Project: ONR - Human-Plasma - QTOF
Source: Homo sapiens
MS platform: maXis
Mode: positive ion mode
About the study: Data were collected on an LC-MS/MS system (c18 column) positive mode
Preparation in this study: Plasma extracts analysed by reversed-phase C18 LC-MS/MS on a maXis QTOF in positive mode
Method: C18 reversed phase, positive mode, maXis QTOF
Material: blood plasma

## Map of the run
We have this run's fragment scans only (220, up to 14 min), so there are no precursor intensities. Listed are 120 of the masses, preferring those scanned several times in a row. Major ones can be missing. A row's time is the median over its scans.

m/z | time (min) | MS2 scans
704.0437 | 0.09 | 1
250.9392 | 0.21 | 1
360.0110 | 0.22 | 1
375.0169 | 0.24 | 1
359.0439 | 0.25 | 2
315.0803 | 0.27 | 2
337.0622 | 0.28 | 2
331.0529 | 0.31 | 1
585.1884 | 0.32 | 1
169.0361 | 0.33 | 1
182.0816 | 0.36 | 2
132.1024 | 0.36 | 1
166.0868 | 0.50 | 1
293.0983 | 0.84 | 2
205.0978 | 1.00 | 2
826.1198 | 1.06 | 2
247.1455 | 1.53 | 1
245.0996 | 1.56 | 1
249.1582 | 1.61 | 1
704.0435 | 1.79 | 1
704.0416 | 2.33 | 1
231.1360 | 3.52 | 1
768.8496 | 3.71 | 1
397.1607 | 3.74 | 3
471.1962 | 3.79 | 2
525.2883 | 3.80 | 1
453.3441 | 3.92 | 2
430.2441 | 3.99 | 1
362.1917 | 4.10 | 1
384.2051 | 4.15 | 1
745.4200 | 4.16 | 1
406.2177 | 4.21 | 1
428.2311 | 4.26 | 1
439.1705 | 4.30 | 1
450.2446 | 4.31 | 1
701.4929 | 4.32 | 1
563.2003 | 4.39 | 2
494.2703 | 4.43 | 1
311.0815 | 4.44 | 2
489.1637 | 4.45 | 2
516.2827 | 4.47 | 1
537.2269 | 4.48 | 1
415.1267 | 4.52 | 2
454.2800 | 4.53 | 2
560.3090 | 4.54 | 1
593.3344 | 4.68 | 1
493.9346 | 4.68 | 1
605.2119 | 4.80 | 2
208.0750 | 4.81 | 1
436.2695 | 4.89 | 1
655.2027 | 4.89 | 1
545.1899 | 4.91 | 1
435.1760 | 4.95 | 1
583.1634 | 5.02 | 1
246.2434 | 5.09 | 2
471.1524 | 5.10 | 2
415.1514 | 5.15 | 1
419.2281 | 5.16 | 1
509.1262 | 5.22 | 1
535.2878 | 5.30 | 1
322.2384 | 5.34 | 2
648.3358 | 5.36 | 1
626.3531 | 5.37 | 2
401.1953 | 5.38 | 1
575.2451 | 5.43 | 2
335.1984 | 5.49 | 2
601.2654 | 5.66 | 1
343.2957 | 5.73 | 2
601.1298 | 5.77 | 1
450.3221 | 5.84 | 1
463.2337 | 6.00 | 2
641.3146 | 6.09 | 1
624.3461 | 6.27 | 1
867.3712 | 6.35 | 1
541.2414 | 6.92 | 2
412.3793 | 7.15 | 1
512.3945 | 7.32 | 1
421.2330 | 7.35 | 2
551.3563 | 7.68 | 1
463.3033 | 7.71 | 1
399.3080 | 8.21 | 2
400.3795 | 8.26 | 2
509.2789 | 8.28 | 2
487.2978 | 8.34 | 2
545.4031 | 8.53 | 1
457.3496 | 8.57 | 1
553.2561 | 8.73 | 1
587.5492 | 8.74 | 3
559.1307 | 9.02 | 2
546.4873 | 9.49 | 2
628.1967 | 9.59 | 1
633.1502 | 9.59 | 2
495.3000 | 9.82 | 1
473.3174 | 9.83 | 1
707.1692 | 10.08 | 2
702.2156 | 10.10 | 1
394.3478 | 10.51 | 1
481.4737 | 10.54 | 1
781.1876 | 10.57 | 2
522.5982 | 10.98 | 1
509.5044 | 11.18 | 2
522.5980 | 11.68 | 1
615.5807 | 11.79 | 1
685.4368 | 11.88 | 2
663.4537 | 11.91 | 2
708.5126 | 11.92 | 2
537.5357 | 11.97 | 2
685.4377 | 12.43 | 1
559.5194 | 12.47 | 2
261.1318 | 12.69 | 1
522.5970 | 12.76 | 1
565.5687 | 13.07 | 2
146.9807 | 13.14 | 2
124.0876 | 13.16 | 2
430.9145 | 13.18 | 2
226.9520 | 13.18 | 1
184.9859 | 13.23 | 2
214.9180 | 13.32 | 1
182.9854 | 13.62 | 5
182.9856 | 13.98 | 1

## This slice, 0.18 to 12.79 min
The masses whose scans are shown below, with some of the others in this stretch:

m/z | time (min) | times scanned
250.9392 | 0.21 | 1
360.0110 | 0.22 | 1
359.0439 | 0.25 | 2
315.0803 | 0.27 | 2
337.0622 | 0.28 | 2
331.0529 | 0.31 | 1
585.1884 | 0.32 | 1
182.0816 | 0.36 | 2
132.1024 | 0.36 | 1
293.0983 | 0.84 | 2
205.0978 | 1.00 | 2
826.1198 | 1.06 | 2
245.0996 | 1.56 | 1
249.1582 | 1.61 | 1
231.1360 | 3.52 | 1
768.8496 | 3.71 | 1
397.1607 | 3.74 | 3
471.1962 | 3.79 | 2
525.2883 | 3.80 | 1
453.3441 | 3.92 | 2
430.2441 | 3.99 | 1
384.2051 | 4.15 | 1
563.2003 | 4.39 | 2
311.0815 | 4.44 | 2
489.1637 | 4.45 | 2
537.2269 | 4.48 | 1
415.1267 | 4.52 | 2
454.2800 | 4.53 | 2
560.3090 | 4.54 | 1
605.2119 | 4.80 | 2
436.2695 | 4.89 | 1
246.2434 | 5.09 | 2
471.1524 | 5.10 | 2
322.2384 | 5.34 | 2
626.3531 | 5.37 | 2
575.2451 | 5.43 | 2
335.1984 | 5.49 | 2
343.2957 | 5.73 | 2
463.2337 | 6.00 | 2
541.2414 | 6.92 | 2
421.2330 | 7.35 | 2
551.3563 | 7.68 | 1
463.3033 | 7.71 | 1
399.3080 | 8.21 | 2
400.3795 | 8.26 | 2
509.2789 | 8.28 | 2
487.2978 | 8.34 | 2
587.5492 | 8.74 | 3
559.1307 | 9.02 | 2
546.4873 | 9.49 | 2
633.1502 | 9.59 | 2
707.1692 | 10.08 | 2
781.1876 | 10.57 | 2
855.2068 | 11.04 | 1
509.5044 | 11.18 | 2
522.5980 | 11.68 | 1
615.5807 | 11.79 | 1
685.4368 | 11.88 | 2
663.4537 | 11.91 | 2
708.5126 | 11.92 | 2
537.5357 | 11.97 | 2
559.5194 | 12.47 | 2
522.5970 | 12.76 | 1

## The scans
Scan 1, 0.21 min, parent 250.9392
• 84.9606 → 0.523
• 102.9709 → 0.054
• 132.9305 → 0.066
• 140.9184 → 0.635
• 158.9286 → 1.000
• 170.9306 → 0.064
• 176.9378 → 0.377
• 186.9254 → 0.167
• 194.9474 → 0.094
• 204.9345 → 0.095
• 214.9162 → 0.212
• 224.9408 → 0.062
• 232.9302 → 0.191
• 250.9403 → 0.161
Likely inorganic or metal-containing ion. (p = 0.80)

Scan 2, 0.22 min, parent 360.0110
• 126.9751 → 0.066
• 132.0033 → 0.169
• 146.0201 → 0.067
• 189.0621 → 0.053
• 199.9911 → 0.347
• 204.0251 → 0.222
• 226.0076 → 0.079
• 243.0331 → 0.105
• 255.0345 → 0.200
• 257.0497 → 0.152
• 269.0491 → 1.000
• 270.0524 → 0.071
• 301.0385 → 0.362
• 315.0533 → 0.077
Likely inorganic or metal-containing ion. A better scan would help confirm this. (p = 0.78)

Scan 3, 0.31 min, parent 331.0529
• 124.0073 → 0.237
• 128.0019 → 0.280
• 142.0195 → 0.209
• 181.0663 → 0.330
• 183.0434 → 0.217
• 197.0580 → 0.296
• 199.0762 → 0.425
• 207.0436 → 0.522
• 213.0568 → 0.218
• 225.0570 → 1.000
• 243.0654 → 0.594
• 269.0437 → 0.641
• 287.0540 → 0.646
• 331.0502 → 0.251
Probably not a sample metabolite as such: calcium adduct ion, CaC12H19O6S+. (p = 0.72)

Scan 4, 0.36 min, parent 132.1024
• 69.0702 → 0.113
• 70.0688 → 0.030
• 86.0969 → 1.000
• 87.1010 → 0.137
[M+H]+ of C6H13NO2; a weak lead is Leucine, CC(C)CC(N)C(=O)O or something close to it. (p = 0.56). Class: Carboxylic acids and derivatives.
Assigned peaks: 86.0969 = C5H12N+ loss of CH2O2; 69.0702 = C5H9+ loss of CH5NO2

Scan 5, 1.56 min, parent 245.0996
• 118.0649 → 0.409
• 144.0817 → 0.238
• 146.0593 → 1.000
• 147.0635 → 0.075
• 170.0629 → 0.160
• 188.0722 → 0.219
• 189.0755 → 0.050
Fragments with one fitting formula: 118.0649 C8H8N+. Formula: undetermined. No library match.

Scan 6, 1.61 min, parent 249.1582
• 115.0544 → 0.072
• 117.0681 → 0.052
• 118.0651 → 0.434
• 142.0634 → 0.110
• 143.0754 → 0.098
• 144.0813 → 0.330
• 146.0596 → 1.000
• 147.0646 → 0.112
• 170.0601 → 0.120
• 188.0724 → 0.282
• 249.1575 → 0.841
Best ion formula, uncertain: C12H22N2NaO2+. This ion alone may not settle the call.

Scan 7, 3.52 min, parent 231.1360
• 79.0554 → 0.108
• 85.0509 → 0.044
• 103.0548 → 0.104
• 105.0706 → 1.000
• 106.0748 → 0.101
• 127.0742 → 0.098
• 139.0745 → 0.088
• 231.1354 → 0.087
Likely formula C11H14N6 ([M+H]+, ion C11H15N6+). (p = 0.79). Class: Benzene and substituted derivatives.
Assigned peaks: 231.1354 = C11H15N6+ (precursor); 79.0554 = C6H7+ loss of C5H8N6
Candidates for C11H14N6 [M+H]+, with the chance of each: 2-N-[(2-methylphenyl)methyl]-1,3,5-triazine-2,4,6-triamine, Cc1ccccc1CNc1nc(N)nc(N)n1: 50%; 2-N-[(4-methylphenyl)methyl]-1,3,5-triazine-2,4,6-triamine, Cc1ccc(CNc2nc(N)nc(N)n2)cc1: 4%; none of these: 46%

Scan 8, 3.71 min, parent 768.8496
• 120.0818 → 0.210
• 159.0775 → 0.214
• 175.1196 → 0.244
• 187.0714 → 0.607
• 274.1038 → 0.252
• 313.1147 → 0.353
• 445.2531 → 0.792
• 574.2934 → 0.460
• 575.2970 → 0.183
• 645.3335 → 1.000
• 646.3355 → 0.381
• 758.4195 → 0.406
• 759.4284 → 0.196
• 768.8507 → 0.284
Fragments with one fitting formula: 159.0775 C6H11N2O3+, 120.0818 C8H10N+. Possible markers: 120.0818 (phenylalanine immonium). Formula: undetermined. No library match.

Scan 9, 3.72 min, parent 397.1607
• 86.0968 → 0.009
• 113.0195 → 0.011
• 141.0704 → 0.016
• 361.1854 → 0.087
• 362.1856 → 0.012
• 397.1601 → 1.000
Neutral losses: HCl to 361.1854. Fragments with one fitting formula: 141.0704 C11H9+, 86.0968 C5H12N+. Formula: undetermined. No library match.

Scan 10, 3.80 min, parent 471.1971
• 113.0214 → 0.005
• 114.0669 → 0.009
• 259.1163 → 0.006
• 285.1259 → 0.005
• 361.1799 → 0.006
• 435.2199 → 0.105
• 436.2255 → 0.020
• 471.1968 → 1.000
Neutral losses: HCl to 435.2199. Fragments with one fitting formula: 114.0669 C4H8N3O+. Formula: undetermined. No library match.

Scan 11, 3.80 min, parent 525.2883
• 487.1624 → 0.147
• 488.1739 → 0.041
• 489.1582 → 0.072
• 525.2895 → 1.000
Best ion formula, uncertain: C22H46NaO12+. This ion alone may not settle the call.

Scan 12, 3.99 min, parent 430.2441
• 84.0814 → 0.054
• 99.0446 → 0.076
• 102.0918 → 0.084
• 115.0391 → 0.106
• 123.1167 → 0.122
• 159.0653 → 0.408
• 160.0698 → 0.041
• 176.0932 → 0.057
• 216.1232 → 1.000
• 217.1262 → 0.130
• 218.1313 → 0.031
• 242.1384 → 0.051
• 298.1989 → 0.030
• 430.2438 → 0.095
Likely COC(=O)CCC(=O)OCCN1C(C)(C)CC(OC(=O)CCC(=O)OC)CC1(C)C (C21H35NO8, [M+H]+). (p = 0.78). Class: Carboxylic acids and derivatives.
Assigned peaks: 430.2438 = C21H36NO8+ (precursor); 216.1232 = C10H18NO4+; 176.0932 = C7H14NO4+; 159.0653 = C7H11O4+; 123.1167 = C9H15+; 115.0391 = C5H7O3+; 102.0918 = C5H12NO+; 99.0446 = C5H7O2+; 84.0814 = C5H10N+ tetrahydropyridinium (piperidine type)
Candidates for C21H35NO8 [M+H]+, with the chance of each: COC(=O)CCC(=O)OCCN1C(C)(C)CC(OC(=O)CCC(=O)OC)CC1(C)C: 78%; none of these: 22%

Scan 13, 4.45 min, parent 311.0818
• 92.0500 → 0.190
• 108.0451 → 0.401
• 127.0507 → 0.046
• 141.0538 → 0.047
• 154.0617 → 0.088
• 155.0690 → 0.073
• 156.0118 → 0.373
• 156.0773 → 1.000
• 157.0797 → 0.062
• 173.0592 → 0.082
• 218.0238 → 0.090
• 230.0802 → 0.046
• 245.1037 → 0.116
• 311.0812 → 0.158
Likely Sulfadimethoxine, COc1cc(NS(=O)(=O)c2ccc(N)cc2)nc(OC)n1 (C12H14N4O4S, [M+H]+). (p = 0.79). Class: Benzene and substituted derivatives.
Assigned peaks: 311.0812 = C12H15N4O4S+ (precursor); 245.1037 = C12H13N4O2+ loss of H2O2S; 218.0238 = C6H8N3O4S+ loss of C6H7N; 156.0773 = C6H10N3O2+ loss of C6H5NO2S; 156.0118 = C6H6NO2S+ loss of C6H9N3O2; 154.0617 = C6H8N3O2+ loss of C6H7NO2S; 127.0507 = C5H7N2O2+ loss of C7H8N2O2S; 108.0451 = C6H6NO+; 92.0500 = C6H6N+
Candidates for C12H14N4O4S [M+H]+, with the chance of each: Sulfadimethoxine, COc1cc(NS(=O)(=O)c2ccc(N)cc2)nc(OC)n1: 79%; sulphamoprine, COc1cc(OC)nc(NS(=O)(=O)c2ccc(N)cc2)n1: 9%; Sulfadoxine, COc1ncnc(NS(=O)(=O)c2ccc(N)cc2)c1OC: 5%; none of these: 7%

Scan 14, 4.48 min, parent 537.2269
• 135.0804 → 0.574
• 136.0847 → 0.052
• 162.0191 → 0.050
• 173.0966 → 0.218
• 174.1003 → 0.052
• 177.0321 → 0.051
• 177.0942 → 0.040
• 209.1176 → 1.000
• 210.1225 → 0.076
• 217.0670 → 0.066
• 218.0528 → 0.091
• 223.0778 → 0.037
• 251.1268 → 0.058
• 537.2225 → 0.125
Likely formula C26H36N2O8S ([M+H]+, ion C26H37N2O8S+). (p = 0.81).
Assigned peaks: 537.2225 = C26H37N2O8S+ (precursor); 217.0670 = C4H13N2O8+; 209.1176 = C12H17O3+; 177.0942 = C8H17O2S+; 173.0966 = C12H13O+; 135.0804 = C9H11O+
Candidates for C26H36N2O8S [M+H]+, with the chance of each: CC(C)(c1ccc(OCC(O)CO)cc1)c1ccc(OCC(O)CSCC(N)C(=O)NCC(=O)O)cc1 (in silico): 16%; none of these: 84%

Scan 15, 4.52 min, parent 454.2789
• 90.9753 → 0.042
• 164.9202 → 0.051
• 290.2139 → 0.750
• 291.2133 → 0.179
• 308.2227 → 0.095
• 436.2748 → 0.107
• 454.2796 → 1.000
Best ion formula, uncertain: C24H40NO7+. A better scan would help confirm this.

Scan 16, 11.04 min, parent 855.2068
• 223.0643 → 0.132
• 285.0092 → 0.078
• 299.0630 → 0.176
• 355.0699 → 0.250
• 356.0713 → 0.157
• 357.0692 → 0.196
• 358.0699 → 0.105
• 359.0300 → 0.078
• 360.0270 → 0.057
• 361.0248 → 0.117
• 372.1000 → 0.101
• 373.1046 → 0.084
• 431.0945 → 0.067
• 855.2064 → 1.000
Likely siloxane background ion. A better scan would help confirm this. (p = 0.93)

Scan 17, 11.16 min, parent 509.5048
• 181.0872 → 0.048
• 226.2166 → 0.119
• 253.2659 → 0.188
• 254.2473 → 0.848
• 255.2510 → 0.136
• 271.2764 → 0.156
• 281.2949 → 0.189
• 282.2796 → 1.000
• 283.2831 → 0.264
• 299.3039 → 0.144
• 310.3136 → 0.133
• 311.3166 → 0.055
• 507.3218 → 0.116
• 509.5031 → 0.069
Ion formula C32H65N2O2+; adduct and structure open. A better scan would help confirm this.

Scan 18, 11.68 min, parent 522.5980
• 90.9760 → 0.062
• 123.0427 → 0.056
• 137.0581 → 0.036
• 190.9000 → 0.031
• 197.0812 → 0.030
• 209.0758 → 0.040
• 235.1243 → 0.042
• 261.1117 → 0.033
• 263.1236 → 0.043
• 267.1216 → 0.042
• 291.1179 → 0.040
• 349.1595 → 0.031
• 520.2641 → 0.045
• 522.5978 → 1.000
Best ion formula, uncertain: C36H76N+. A better scan would help confirm this.

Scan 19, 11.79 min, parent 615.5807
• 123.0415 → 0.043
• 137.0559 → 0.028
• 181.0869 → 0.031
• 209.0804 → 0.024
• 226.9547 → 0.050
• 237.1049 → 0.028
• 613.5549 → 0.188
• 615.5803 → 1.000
Ion formula C38H76N2NaO2+; adduct and structure open. This ion alone may not settle the call.

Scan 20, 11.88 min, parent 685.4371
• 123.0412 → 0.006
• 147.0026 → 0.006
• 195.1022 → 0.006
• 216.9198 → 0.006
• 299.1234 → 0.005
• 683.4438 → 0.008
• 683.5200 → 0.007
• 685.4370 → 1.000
Ion formula C42H63NaO4P+; adduct and structure open. This ion alone may not settle the call.

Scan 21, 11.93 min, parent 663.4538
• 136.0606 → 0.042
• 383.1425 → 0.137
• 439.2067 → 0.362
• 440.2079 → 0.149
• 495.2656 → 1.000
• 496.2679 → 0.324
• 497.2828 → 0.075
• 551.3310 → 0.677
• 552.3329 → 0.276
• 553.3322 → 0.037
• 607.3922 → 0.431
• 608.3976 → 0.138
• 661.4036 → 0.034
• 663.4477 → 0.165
Level 2: Tris(2,4-di-tert-butylphenyl)phosphate | C42H63O4P | [M+H]+ | CC(C)(C)c1ccc(OP(=O)(Oc2ccc(C(C)(C)C)cc2C(C)(C)C)Oc2ccc(C(C)(C)C)cc2C(C)(C)C)c(C(C)(C)C)c1 Regioisomers cannot be ruled out by MS2. Belongs to Organic acids and derivatives / Organic phosphoric acids and derivatives.
Assigned peaks: 607.3922 = C38H56O4P+ loss of C4H8; 551.3310 = C34H48O4P+ loss of C8H16; 495.2656 = C30H40O4P+ loss of C12H24; 383.1425 = C22H24O4P+

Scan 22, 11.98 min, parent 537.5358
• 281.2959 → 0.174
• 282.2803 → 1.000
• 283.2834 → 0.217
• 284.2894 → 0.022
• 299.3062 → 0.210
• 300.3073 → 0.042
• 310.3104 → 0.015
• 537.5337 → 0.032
[M+H]+ of C34H68N2O2; a weak lead is N-[2-(hexadecanoylamino)ethyl]hexadecanamide, CCCCCCCCCCCCCCCC(=O)NCCNC(=O)CCCCCCCCCCCCCCC or something close to it. (p = 0.68). Class: Fatty Acyls.
Assigned peaks: 537.5337 = C34H69N2O2+ (precursor); 299.3062 = C18H39N2O+; 282.2803 = C18H36NO+; 281.2959 = C18H37N2+

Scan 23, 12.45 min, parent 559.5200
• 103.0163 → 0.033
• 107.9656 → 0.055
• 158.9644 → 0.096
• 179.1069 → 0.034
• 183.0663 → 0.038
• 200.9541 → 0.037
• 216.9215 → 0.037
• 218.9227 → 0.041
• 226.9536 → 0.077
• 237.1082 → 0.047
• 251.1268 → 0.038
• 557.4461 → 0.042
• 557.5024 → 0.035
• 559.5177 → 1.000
Likely inorganic or metal-containing ion. A better scan would help confirm this. (p = 0.78)

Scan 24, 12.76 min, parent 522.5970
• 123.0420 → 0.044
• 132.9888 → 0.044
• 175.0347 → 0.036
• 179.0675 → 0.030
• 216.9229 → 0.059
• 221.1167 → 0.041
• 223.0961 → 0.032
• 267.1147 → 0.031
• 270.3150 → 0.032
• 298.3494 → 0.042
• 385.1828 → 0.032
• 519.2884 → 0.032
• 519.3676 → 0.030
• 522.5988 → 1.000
Best ion formula, uncertain: C36H76N+. A better scan would help confirm this.

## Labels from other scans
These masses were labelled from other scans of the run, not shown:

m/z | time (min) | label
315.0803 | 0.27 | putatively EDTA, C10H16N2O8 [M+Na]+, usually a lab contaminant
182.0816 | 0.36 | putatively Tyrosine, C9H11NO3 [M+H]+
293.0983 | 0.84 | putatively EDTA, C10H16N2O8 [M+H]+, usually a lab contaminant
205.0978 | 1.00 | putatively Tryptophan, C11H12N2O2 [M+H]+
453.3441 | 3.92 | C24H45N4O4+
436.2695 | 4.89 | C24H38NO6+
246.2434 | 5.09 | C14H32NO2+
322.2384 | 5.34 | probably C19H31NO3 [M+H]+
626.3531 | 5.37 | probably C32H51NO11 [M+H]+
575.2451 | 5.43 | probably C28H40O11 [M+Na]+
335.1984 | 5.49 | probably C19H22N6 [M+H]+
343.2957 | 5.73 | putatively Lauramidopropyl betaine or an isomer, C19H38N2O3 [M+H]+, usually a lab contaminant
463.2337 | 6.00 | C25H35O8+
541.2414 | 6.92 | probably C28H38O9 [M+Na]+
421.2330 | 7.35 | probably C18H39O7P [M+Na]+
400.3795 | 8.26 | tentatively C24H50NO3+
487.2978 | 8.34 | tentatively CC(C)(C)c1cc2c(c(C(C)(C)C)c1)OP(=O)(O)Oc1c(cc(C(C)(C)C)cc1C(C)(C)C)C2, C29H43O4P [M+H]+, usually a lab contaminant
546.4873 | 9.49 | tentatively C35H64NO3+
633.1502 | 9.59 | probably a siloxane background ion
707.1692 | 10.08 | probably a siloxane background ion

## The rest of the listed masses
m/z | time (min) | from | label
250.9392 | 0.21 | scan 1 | probably an inorganic or metal-containing ion
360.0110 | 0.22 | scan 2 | probably an inorganic or metal-containing ion
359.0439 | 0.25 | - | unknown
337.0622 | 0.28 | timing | probably [M+2Na-H]+ of the molecule that gives 315.0803 (putatively EDTA), usually a lab contaminant
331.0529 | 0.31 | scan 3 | probably a calcium adduct ion
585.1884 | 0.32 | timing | probably [2M+H]+ of the molecule that gives 315.0803 (putatively EDTA), usually a lab contaminant
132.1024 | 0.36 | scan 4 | tentatively Leucine or an isomer, C6H13NO2 [M+H]+
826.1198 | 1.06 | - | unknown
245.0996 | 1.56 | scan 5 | unknown
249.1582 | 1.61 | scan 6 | tentatively C12H22N2NaO2+
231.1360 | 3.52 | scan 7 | probably C11H14N6 [M+H]+
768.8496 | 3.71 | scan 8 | unknown
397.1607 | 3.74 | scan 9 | unknown
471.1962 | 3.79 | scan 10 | unknown
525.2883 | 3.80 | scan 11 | tentatively C22H46NaO12+
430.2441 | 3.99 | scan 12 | likely COC(=O)CCC(=O)OCCN1C(C)(C)CC(OC(=O)CCC(=O)OC)CC1(C)C, C21H35NO8 [M+H]+, usually a lab contaminant
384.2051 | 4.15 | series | likely a PEG-type polymer or detergent, in a series 44.026 Da apart in neutral mass
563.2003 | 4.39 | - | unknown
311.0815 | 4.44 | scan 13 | likely Sulfadimethoxine, C12H14N4O4S [M+H]+, often an added standard
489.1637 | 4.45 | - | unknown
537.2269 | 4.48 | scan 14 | probably C26H36N2O8S [M+H]+
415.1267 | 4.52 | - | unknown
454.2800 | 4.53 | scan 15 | tentatively C24H40NO7+
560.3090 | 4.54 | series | likely a PEG-type polymer or detergent, in a series 44.026 Da apart in neutral mass
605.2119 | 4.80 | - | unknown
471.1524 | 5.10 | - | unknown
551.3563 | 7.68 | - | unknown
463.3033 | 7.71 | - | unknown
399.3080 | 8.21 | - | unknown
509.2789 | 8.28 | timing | probably [M+Na]+ of the molecule that gives 487.2978 (C29H43O4P), usually a lab contaminant
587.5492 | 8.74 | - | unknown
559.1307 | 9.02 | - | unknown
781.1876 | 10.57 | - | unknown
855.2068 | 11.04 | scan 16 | probably a siloxane background ion
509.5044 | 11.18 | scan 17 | probably C32H65N2O2+
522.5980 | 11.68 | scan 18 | tentatively C36H76N+
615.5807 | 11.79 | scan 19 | probably C38H76N2NaO2+
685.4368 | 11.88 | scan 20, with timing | probably [M+Na]+ of the molecule that gives 663.4537 (putatively Tris(2,4-di-tert-butylphenyl)phosphate), usually a lab contaminant
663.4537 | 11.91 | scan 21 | putatively Tris(2,4-di-tert-butylphenyl)phosphate, C42H63O4P [M+H]+, usually a lab contaminant
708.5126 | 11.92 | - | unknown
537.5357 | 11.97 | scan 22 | tentatively N-[2-(hexadecanoylamino)ethyl]hexadecanamide or an isomer, C34H68N2O2 [M+H]+, usually a lab contaminant
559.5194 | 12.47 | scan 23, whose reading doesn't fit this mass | unknown
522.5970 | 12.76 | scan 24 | tentatively C36H76N+

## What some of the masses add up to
- At 0.27 min, 3 masses probably come from one molecule, putatively EDTA (C10H16N2O8), usually a lab contaminant: 315.0803 [M+Na]+, 337.0622 [M+2Na-H]+ and 585.1884 [2M+H]+.
- At 8.34 min, 2 masses probably come from one molecule, tentatively CC(C)(C)c1cc2c(c(C(C)(C)C)c1)OP(=O)(O)Oc1c(cc(C(C)(C)C)cc1C(C)(C)C)C2 (C29H43O4P), usually a lab contaminant: 487.2978 [M+H]+ and 509.2789 [M+Na]+.
- At 11.91 min, 2 masses probably come from one molecule, putatively Tris(2,4-di-tert-butylphenyl)phosphate (C42H63O4P), usually a lab contaminant: 663.4537 [M+H]+ and 685.4368 [M+Na]+.